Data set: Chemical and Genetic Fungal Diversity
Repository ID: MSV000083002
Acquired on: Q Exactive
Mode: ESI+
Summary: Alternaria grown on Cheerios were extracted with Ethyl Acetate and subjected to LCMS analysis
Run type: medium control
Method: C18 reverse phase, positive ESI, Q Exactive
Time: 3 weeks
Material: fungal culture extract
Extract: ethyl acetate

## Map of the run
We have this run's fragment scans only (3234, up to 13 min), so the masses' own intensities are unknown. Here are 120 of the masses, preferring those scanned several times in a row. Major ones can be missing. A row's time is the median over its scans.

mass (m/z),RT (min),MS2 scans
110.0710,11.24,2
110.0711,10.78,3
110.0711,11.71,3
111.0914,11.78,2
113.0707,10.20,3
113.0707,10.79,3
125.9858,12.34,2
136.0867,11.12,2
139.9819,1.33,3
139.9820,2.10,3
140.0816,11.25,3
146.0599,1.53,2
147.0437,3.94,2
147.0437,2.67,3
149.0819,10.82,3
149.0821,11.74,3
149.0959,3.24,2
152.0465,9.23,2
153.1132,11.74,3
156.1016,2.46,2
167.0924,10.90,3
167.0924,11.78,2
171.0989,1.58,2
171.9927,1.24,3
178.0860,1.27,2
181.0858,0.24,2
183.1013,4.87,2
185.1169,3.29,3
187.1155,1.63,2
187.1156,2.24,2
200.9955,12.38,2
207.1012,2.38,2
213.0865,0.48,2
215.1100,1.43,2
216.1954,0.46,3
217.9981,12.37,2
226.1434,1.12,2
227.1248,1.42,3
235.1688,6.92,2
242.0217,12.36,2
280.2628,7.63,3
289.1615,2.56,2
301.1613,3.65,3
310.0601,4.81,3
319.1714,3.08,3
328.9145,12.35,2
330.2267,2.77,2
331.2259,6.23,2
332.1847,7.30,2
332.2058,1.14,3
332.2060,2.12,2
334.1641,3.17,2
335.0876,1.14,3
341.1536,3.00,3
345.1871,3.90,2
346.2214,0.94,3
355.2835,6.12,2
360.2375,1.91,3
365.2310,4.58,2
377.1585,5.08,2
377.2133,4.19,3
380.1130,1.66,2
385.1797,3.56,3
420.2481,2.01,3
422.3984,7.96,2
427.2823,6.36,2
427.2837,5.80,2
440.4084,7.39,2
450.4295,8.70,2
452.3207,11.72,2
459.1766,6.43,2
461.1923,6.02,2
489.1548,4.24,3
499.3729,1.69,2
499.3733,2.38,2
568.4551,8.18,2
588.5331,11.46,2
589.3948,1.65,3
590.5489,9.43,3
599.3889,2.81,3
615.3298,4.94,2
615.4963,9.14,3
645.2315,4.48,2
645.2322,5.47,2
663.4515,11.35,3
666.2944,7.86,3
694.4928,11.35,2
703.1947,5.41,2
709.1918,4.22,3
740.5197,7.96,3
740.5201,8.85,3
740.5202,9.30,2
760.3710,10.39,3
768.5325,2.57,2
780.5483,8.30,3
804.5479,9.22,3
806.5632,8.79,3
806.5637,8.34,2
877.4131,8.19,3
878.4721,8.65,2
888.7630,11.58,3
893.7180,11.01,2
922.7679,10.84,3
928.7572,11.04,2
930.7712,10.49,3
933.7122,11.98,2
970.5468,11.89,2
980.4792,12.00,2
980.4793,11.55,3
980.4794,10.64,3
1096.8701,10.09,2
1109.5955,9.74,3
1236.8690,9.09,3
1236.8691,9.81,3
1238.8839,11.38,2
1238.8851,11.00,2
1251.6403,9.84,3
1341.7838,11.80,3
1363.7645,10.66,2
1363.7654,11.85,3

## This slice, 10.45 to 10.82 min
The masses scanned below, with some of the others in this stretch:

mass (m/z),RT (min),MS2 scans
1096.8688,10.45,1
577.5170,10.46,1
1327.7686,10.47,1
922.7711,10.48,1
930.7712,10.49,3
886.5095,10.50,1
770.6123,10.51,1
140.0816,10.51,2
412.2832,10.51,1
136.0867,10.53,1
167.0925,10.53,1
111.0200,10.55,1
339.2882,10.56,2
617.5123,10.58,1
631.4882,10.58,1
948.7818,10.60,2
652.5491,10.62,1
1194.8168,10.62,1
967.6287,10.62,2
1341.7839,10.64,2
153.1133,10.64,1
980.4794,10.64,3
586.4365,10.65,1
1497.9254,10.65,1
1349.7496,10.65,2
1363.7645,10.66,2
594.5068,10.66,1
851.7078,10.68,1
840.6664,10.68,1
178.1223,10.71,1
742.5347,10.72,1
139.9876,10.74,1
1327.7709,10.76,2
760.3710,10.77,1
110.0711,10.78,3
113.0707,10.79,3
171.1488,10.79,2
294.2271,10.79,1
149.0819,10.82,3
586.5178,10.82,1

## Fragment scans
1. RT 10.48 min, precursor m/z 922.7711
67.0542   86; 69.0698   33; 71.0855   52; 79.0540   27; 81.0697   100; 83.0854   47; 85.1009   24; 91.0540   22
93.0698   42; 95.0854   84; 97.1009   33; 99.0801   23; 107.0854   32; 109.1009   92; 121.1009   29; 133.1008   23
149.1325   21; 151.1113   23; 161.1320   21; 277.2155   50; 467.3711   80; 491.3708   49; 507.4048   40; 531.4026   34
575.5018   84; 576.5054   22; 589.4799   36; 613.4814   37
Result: Ion formula probably C55H104NO9+.
Peak assignments: 67.0542: C5H7+ | 69.0698: C5H9+ | 71.0855: C5H11+ | 79.0540: C6H7+ | 81.0697: C6H9+ | 83.0854: C6H11+ | 85.1009: C6H13+ | 91.0540: C7H7+ | 93.0698: C7H9+ | 95.0854: C7H11+ | 97.1009: C7H13+ | 99.0801: C6H11O+ | 107.0854: C8H11+ | 109.1009: C8H13+ | 121.1009: C9H13+ | 133.1008: C10H13+ | 149.1325: C11H17+ | 151.1113: C10H15O+ | 161.1320: C12H17+ | 277.2155: C18H29O2+ | 467.3711: C28H51O5+ | 491.3708: C30H51O5+ | 507.4048: C31H55O5+ | 575.5018: C37H67O4+ | 589.4799: C37H65O5+

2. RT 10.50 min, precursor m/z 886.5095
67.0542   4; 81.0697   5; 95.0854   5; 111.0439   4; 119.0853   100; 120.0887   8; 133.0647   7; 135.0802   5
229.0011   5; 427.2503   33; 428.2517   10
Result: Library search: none. No formula scored well. Small ions: 119.0853 C9H11+, 81.0697 C6H9+.

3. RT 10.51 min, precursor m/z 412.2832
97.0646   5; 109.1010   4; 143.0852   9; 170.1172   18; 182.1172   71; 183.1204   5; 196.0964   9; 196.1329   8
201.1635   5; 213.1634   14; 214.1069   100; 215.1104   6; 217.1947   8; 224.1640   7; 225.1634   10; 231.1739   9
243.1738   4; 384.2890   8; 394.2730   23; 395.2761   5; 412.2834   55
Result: Composition C26H38NO3+; not identified further. Estimated probability 0.99. Likely class: Prenol lipids.
Peak assignments: 97.0646: C6H9O+ | 109.1010: C8H13+ | 143.0852: C11H11+ | 170.1172: C9H16NO2+ | 182.1172: C10H16NO2+ | 196.0964: C10H14NO3+ | 196.1329: C11H18NO2+ | 201.1635: C15H21+ | 213.1634: C16H21+ | 217.1947: C16H25+ | 224.1640: C13H22NO2+ | 225.1634: C17H21+ | 231.1739: C16H23O+ | 243.1738: C17H23O+ | 384.2890: C25H38NO2+ (loss of CO) | 394.2730: C26H36NO2+ (loss of H2O) | 412.2834: precursor

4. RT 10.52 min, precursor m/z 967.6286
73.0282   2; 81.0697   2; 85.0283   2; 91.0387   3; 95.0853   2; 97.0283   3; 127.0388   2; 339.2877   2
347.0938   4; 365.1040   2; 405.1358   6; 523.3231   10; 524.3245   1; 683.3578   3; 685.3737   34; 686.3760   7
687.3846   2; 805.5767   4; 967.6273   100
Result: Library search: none. No formula scored well. Precursor loses C6H10O5 to 805.5767. Small ions: 97.0283 C5H5O2+, 95.0853 C7H11+, 91.0387 C3H7O3+, 85.0283 C4H5O2+.

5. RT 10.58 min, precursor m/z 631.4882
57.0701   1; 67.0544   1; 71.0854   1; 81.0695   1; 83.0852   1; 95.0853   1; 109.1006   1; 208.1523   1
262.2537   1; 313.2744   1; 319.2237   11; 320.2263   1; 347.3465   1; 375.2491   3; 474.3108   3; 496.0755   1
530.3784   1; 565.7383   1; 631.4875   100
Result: Likely formula C37H68O6 ([M+Na]+, ion C37H68NaO6+). Estimated probability 0.95. Likely class: Glycerolipids.
Peak assignments: 57.0701: C4H9+ | 67.0544: C5H7+ | 71.0854: C5H11+ | 81.0695: C6H9+ | 83.0852: C6H11+ | 95.0853: C7H11+ | 109.1006: C8H13+ | 319.2237: C18H32NaO3+ | 375.2491: C21H36NaO4+ | 631.4875: precursor

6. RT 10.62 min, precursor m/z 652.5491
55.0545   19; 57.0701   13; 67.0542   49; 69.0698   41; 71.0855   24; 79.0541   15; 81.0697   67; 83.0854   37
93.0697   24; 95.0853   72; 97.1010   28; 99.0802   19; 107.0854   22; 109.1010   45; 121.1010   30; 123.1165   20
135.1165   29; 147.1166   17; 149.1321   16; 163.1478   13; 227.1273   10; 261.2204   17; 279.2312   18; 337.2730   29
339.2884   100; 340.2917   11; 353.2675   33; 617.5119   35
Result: Ion formula probably C39H74NO6+.
Peak assignments: 55.0545: C4H7+ | 57.0701: C4H9+ | 67.0542: C5H7+ | 69.0698: C5H9+ | 71.0855: C5H11+ | 79.0541: C6H7+ | 81.0697: C6H9+ | 83.0854: C6H11+ | 93.0697: C7H9+ | 95.0853: C7H11+ | 97.1010: C7H13+ | 99.0802: C6H11O+ | 107.0854: C8H11+ | 109.1010: C8H13+ | 121.1010: C9H13+ | 123.1165: C9H15+ | 135.1165: C10H15+ | 147.1166: C11H15+ | 149.1321: C11H17+ | 163.1478: C12H19+ | 227.1273: C12H19O4+ | 261.2204: C18H29O+ | 279.2312: C18H31O2+ | 337.2730: C21H37O3+ | 339.2884: C21H39O3+ | 353.2675: C21H37O4+ | 617.5119: C39H69O5+ (loss of H2O + NH3)

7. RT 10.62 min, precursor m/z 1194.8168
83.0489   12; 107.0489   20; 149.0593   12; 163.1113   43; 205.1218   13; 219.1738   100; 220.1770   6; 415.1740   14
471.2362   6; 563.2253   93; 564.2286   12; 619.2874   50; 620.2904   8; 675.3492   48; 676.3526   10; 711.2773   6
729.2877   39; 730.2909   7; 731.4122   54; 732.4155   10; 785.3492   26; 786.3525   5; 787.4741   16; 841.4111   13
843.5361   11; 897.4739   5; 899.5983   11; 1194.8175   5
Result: [M+NH4]+ of C73H108O12, probably Antioxidant 1010, CC(C)(C)c1cc(CCC(=O)OCC(COC(=O)CCc2cc(C(C)(C)C)c(O)c(C(C)(C)C)c2)(COC(=O)CCc2cc(C(C)(C)C)c(O)c(C(C)(C)C)c2)COC(=O)CCc2cc(C(C)(C)C)c(O)c(C(C)(C)C)c2)cc(C(C)(C)C)c1O. Estimated probability 0.84.
Candidates for C73H108O12 [M+NH4]+, with the chance of each: Antioxidant 1010, CC(C)(C)c1cc(CCC(=O)OCC(COC(=O)CCc2cc(C(C)(C)C)c(O)c(C(C)(C)C)c2)(COC(=O)CCc2cc(C(C)(C)C)c(O)c(C(C)(C)C)c2)COC(=O)CCc2cc(C(C)(C)C)c(O)c(C(C)(C)C)c2)cc(C(C)(C)C)c1O, p=84% | other, p=16%
Peak assignments: 83.0489: C5H7O+ | 107.0489: C7H7O+ hydroxybenzyl | 149.0593: C9H9O2+ | 163.1113: C11H15O+ | 205.1218: C13H17O2+ | 219.1738: C15H23O+ | 415.1740: C23H27O7+ | 471.2362: C27H35O7+ | 675.3492: C40H51O9+ | 729.2877: C41H45O12+ | 731.4122: C44H59O9+ | 785.3492: C45H53O12+ | 787.4741: C48H67O9+ | 841.4111: C49H61O12+ | 843.5361: C52H75O9+ | 897.4739: C53H69O12+ | 899.5983: C56H83O9+ | 1194.8175: precursor

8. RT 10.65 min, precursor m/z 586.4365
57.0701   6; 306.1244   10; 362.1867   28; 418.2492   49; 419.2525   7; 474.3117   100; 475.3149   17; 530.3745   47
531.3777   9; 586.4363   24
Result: Likely formula C36H60NO3P ([M+H]+, ion C36H61NO3P+). Estimated probability 0.83. Likely class: Benzene and substituted derivatives.
Candidates for C36H60NO3P [M+H]+, with the chance of each: CCCCN(CCCC)P(=O)(Oc1ccc(C(C)(C)C)cc1C(C)(C)C)Oc1ccc(C(C)(C)C)cc1C(C)(C)C (in silico), p=11% | CC(C)(C)c1cc(C(C)(C)C)c(OP(N)(=O)Oc2c(C(C)(C)C)cc(C(C)(C)C)cc2C(C)(C)C)c(C(C)(C)C)c1 (in silico), p=3% | other, p=86%
Peak assignments: 57.0701: C4H9+ | 306.1244: C16H21NO3P+ | 362.1867: C20H29NO3P+ | 418.2492: C24H37NO3P+ | 474.3117: C28H45NO3P+ | 530.3745: C32H53NO3P+ (loss of C4H8) | 586.4363: precursor

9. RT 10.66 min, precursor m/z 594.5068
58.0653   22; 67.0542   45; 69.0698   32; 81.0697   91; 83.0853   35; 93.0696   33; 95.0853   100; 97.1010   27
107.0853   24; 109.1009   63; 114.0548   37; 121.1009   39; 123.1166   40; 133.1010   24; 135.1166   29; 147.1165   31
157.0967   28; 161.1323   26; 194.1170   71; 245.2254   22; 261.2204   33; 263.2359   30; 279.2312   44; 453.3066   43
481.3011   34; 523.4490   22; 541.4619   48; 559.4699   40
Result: Ion formula probably C36H68NO5+. Estimated probability 0.88.
Peak assignments: 67.0542: C5H7+ | 69.0698: C5H9+ | 81.0697: C6H9+ | 83.0853: C6H11+ | 93.0696: C7H9+ | 95.0853: C7H11+ | 97.1010: C7H13+ | 107.0853: C8H11+ | 109.1009: C8H13+ | 121.1009: C9H13+ | 123.1166: C9H15+ | 133.1010: C10H13+ | 135.1166: C10H15+ | 147.1165: C11H15+ | 161.1323: C12H17+ | 194.1170: C11H16NO2+ | 245.2254: C18H29+ | 261.2204: C18H29O+ | 263.2359: C18H31O+ | 279.2312: C18H31O2+ | 523.4490: C36H59O2+ | 541.4619: C36H61O3+ (loss of 2 H2O + NH3) | 559.4699: C36H63O4+ (loss of H2O + NH3)

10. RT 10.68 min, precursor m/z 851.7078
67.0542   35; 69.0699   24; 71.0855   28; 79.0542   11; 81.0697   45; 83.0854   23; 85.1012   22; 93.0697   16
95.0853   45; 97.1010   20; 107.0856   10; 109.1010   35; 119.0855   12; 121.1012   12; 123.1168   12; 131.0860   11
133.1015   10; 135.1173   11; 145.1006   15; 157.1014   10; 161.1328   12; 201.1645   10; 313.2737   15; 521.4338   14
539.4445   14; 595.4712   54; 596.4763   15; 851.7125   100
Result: Ion formula probably C55H95O6+.
Peak assignments: 67.0542: C5H7+ | 69.0699: C5H9+ | 71.0855: C5H11+ | 79.0542: C6H7+ | 81.0697: C6H9+ | 83.0854: C6H11+ | 85.1012: C6H13+ | 93.0697: C7H9+ | 95.0853: C7H11+ | 97.1010: C7H13+ | 107.0856: C8H11+ | 109.1010: C8H13+ | 119.0855: C9H11+ | 121.1012: C9H13+ | 123.1168: C9H15+ | 131.0860: C10H11+ | 133.1015: C10H13+ | 135.1173: C10H15+ | 145.1006: C11H13+ | 157.1014: C12H13+ | 161.1328: C12H17+ | 313.2737: C19H37O3+ | 521.4338: C36H57O2+ | 539.4445: C36H59O3+ | 595.4712: C39H63O4+ | 851.7125: precursor

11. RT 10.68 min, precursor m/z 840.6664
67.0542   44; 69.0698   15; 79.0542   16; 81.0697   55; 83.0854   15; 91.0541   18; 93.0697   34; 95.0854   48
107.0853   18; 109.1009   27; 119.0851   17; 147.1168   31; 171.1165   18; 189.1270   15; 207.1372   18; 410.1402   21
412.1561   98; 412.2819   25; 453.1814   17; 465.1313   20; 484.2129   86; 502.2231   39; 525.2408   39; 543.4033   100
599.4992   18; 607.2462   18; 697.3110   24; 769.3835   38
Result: Ion formula probably C52H90NO7+. This ion alone may not settle the call. Estimated probability 0.66.
Peak assignments: 67.0542: C5H7+ | 69.0698: C5H9+ | 79.0542: C6H7+ | 81.0697: C6H9+ | 83.0854: C6H11+ | 91.0541: C7H7+ | 93.0697: C7H9+ | 95.0854: C7H11+ | 107.0853: C8H11+ | 109.1009: C8H13+ | 119.0851: C9H11+ | 147.1168: C11H15+ | 171.1165: C13H15+ | 189.1270: C13H17O+ | 207.1372: C13H19O2+ | 412.2819: C23H40O6+• | 543.4033: C34H55O5+

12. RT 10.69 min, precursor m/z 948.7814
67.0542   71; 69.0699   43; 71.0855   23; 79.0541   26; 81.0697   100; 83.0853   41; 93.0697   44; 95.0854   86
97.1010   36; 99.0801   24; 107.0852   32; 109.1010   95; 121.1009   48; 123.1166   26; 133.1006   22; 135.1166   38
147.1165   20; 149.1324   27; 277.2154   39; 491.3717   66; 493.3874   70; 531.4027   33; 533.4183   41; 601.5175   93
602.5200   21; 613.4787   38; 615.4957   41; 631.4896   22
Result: Ion formula probably C57H106NO9+. This ion alone may not settle the call. Estimated probability 0.67.
Peak assignments: 67.0542: C5H7+ | 69.0699: C5H9+ | 71.0855: C5H11+ | 79.0541: C6H7+ | 81.0697: C6H9+ | 83.0853: C6H11+ | 93.0697: C7H9+ | 95.0854: C7H11+ | 97.1010: C7H13+ | 99.0801: C6H11O+ | 107.0852: C8H11+ | 109.1010: C8H13+ | 121.1009: C9H13+ | 123.1166: C9H15+ | 133.1006: C10H13+ | 135.1166: C10H15+ | 147.1165: C11H15+ | 149.1324: C11H17+ | 277.2154: C18H29O2+ | 491.3717: C30H51O5+ | 493.3874: C30H53O5+ | 531.4027: C33H55O5+ | 533.4183: C33H57O5+ | 601.5175: C39H69O4+ | 615.4957: C39H67O5+

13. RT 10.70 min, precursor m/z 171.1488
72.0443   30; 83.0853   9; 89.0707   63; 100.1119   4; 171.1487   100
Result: Likely formula C9H18N2O ([M+H]+, ion C9H19N2O+). Estimated probability 0.90.
Candidates for C9H18N2O [M+H]+, with the chance of each: 3-Cyclohexyl-1,1-dimethylurea, CN(C)C(=O)NC1CCCCC1, p=28% | other, p=72%
Peak assignments: 72.0443: C3H6NO+ (loss of C6H13N) | 83.0853: C6H11+ (loss of C3H8N2O) | 89.0707: C3H9N2O+ (loss of C6H10) | 100.1119: C6H14N+ (loss of C3H5NO) | 171.1487: precursor

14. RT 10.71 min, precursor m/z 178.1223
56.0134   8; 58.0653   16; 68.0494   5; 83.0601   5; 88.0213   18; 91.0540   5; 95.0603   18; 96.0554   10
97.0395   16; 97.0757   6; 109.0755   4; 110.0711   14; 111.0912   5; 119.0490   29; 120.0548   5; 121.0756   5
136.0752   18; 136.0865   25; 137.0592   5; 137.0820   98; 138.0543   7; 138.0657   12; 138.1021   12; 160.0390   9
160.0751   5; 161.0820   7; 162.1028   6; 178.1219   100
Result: Ion formula probably C11H16NO+.

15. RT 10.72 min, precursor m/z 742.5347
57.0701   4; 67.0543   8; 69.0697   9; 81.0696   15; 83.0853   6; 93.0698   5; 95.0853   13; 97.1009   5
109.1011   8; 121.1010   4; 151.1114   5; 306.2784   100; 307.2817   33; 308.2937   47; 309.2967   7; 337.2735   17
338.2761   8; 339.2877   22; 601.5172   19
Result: [M+H]+ of C41H76NO8P; a weak lead is LNAPE 18:1/N-18:2, CCCCCC=CCC=CCCCCCCCC(=O)NCCOP(=O)(O)OCC(O)COC(=O)CCCCCCCC=CCCCCCCCC or something close to it. Estimated probability 0.56.
Peak assignments: 57.0701: C4H9+ | 67.0543: C5H7+ | 69.0697: C5H9+ | 81.0696: C6H9+ | 83.0853: C6H11+ | 93.0698: C7H9+ | 95.0853: C7H11+ | 97.1009: C7H13+ | 109.1011: C8H13+ | 121.1010: C9H13+ | 151.1114: C10H15O+ | 306.2784: C20H36NO+ | 308.2937: C20H38NO+ | 337.2735: C21H37O3+ | 339.2877: C21H39O3+ | 601.5172: C39H69O4+

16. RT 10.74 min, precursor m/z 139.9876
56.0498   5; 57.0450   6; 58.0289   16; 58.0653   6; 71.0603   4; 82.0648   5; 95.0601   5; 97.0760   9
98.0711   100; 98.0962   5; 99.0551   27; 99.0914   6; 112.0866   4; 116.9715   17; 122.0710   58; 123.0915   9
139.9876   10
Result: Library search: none. No formula scored well.

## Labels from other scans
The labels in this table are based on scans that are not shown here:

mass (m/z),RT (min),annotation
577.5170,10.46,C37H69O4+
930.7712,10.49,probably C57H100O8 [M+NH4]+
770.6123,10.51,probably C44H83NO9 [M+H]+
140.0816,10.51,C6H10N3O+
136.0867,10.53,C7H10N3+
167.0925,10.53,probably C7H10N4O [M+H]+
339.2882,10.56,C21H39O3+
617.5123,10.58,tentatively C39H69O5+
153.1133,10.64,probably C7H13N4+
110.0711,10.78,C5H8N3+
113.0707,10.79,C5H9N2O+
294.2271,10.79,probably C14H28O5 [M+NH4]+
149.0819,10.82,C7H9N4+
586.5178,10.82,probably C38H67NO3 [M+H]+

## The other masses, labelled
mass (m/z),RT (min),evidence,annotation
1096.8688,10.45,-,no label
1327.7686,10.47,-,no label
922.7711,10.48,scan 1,tentatively C55H104NO9+
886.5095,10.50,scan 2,no label
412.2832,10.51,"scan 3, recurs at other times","C26H38NO3+ (perhaps background, or a peak's tail)"
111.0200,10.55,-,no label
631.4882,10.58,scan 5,probably C37H68O6 [M+Na]+
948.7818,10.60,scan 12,tentatively C57H106NO9+
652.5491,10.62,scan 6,tentatively C39H74NO6+
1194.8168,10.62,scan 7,"likely Antioxidant 1010, C73H108O12 [M+NH4]+, usually a lab contaminant"
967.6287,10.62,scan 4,no label
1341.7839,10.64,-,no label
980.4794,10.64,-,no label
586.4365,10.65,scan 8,probably C36H60NO3P [M+H]+
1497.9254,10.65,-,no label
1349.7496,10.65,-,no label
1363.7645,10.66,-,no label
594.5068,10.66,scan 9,tentatively C36H68NO5+
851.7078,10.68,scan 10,tentatively C55H95O6+
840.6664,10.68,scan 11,tentatively C52H90NO7+
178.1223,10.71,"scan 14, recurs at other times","tentatively C11H16NO+ (perhaps background, or a peak's tail)"
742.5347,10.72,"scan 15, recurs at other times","tentatively LNAPE 18:1/N-18:2 or an isomer, C41H76NO8P [M+H]+ (perhaps background, or a peak's tail)"
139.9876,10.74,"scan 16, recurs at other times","no label (perhaps background, or a peak's tail)"
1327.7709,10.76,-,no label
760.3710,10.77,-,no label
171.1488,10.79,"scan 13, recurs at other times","probably C9H18N2O [M+H]+ (perhaps background, or a peak's tail)"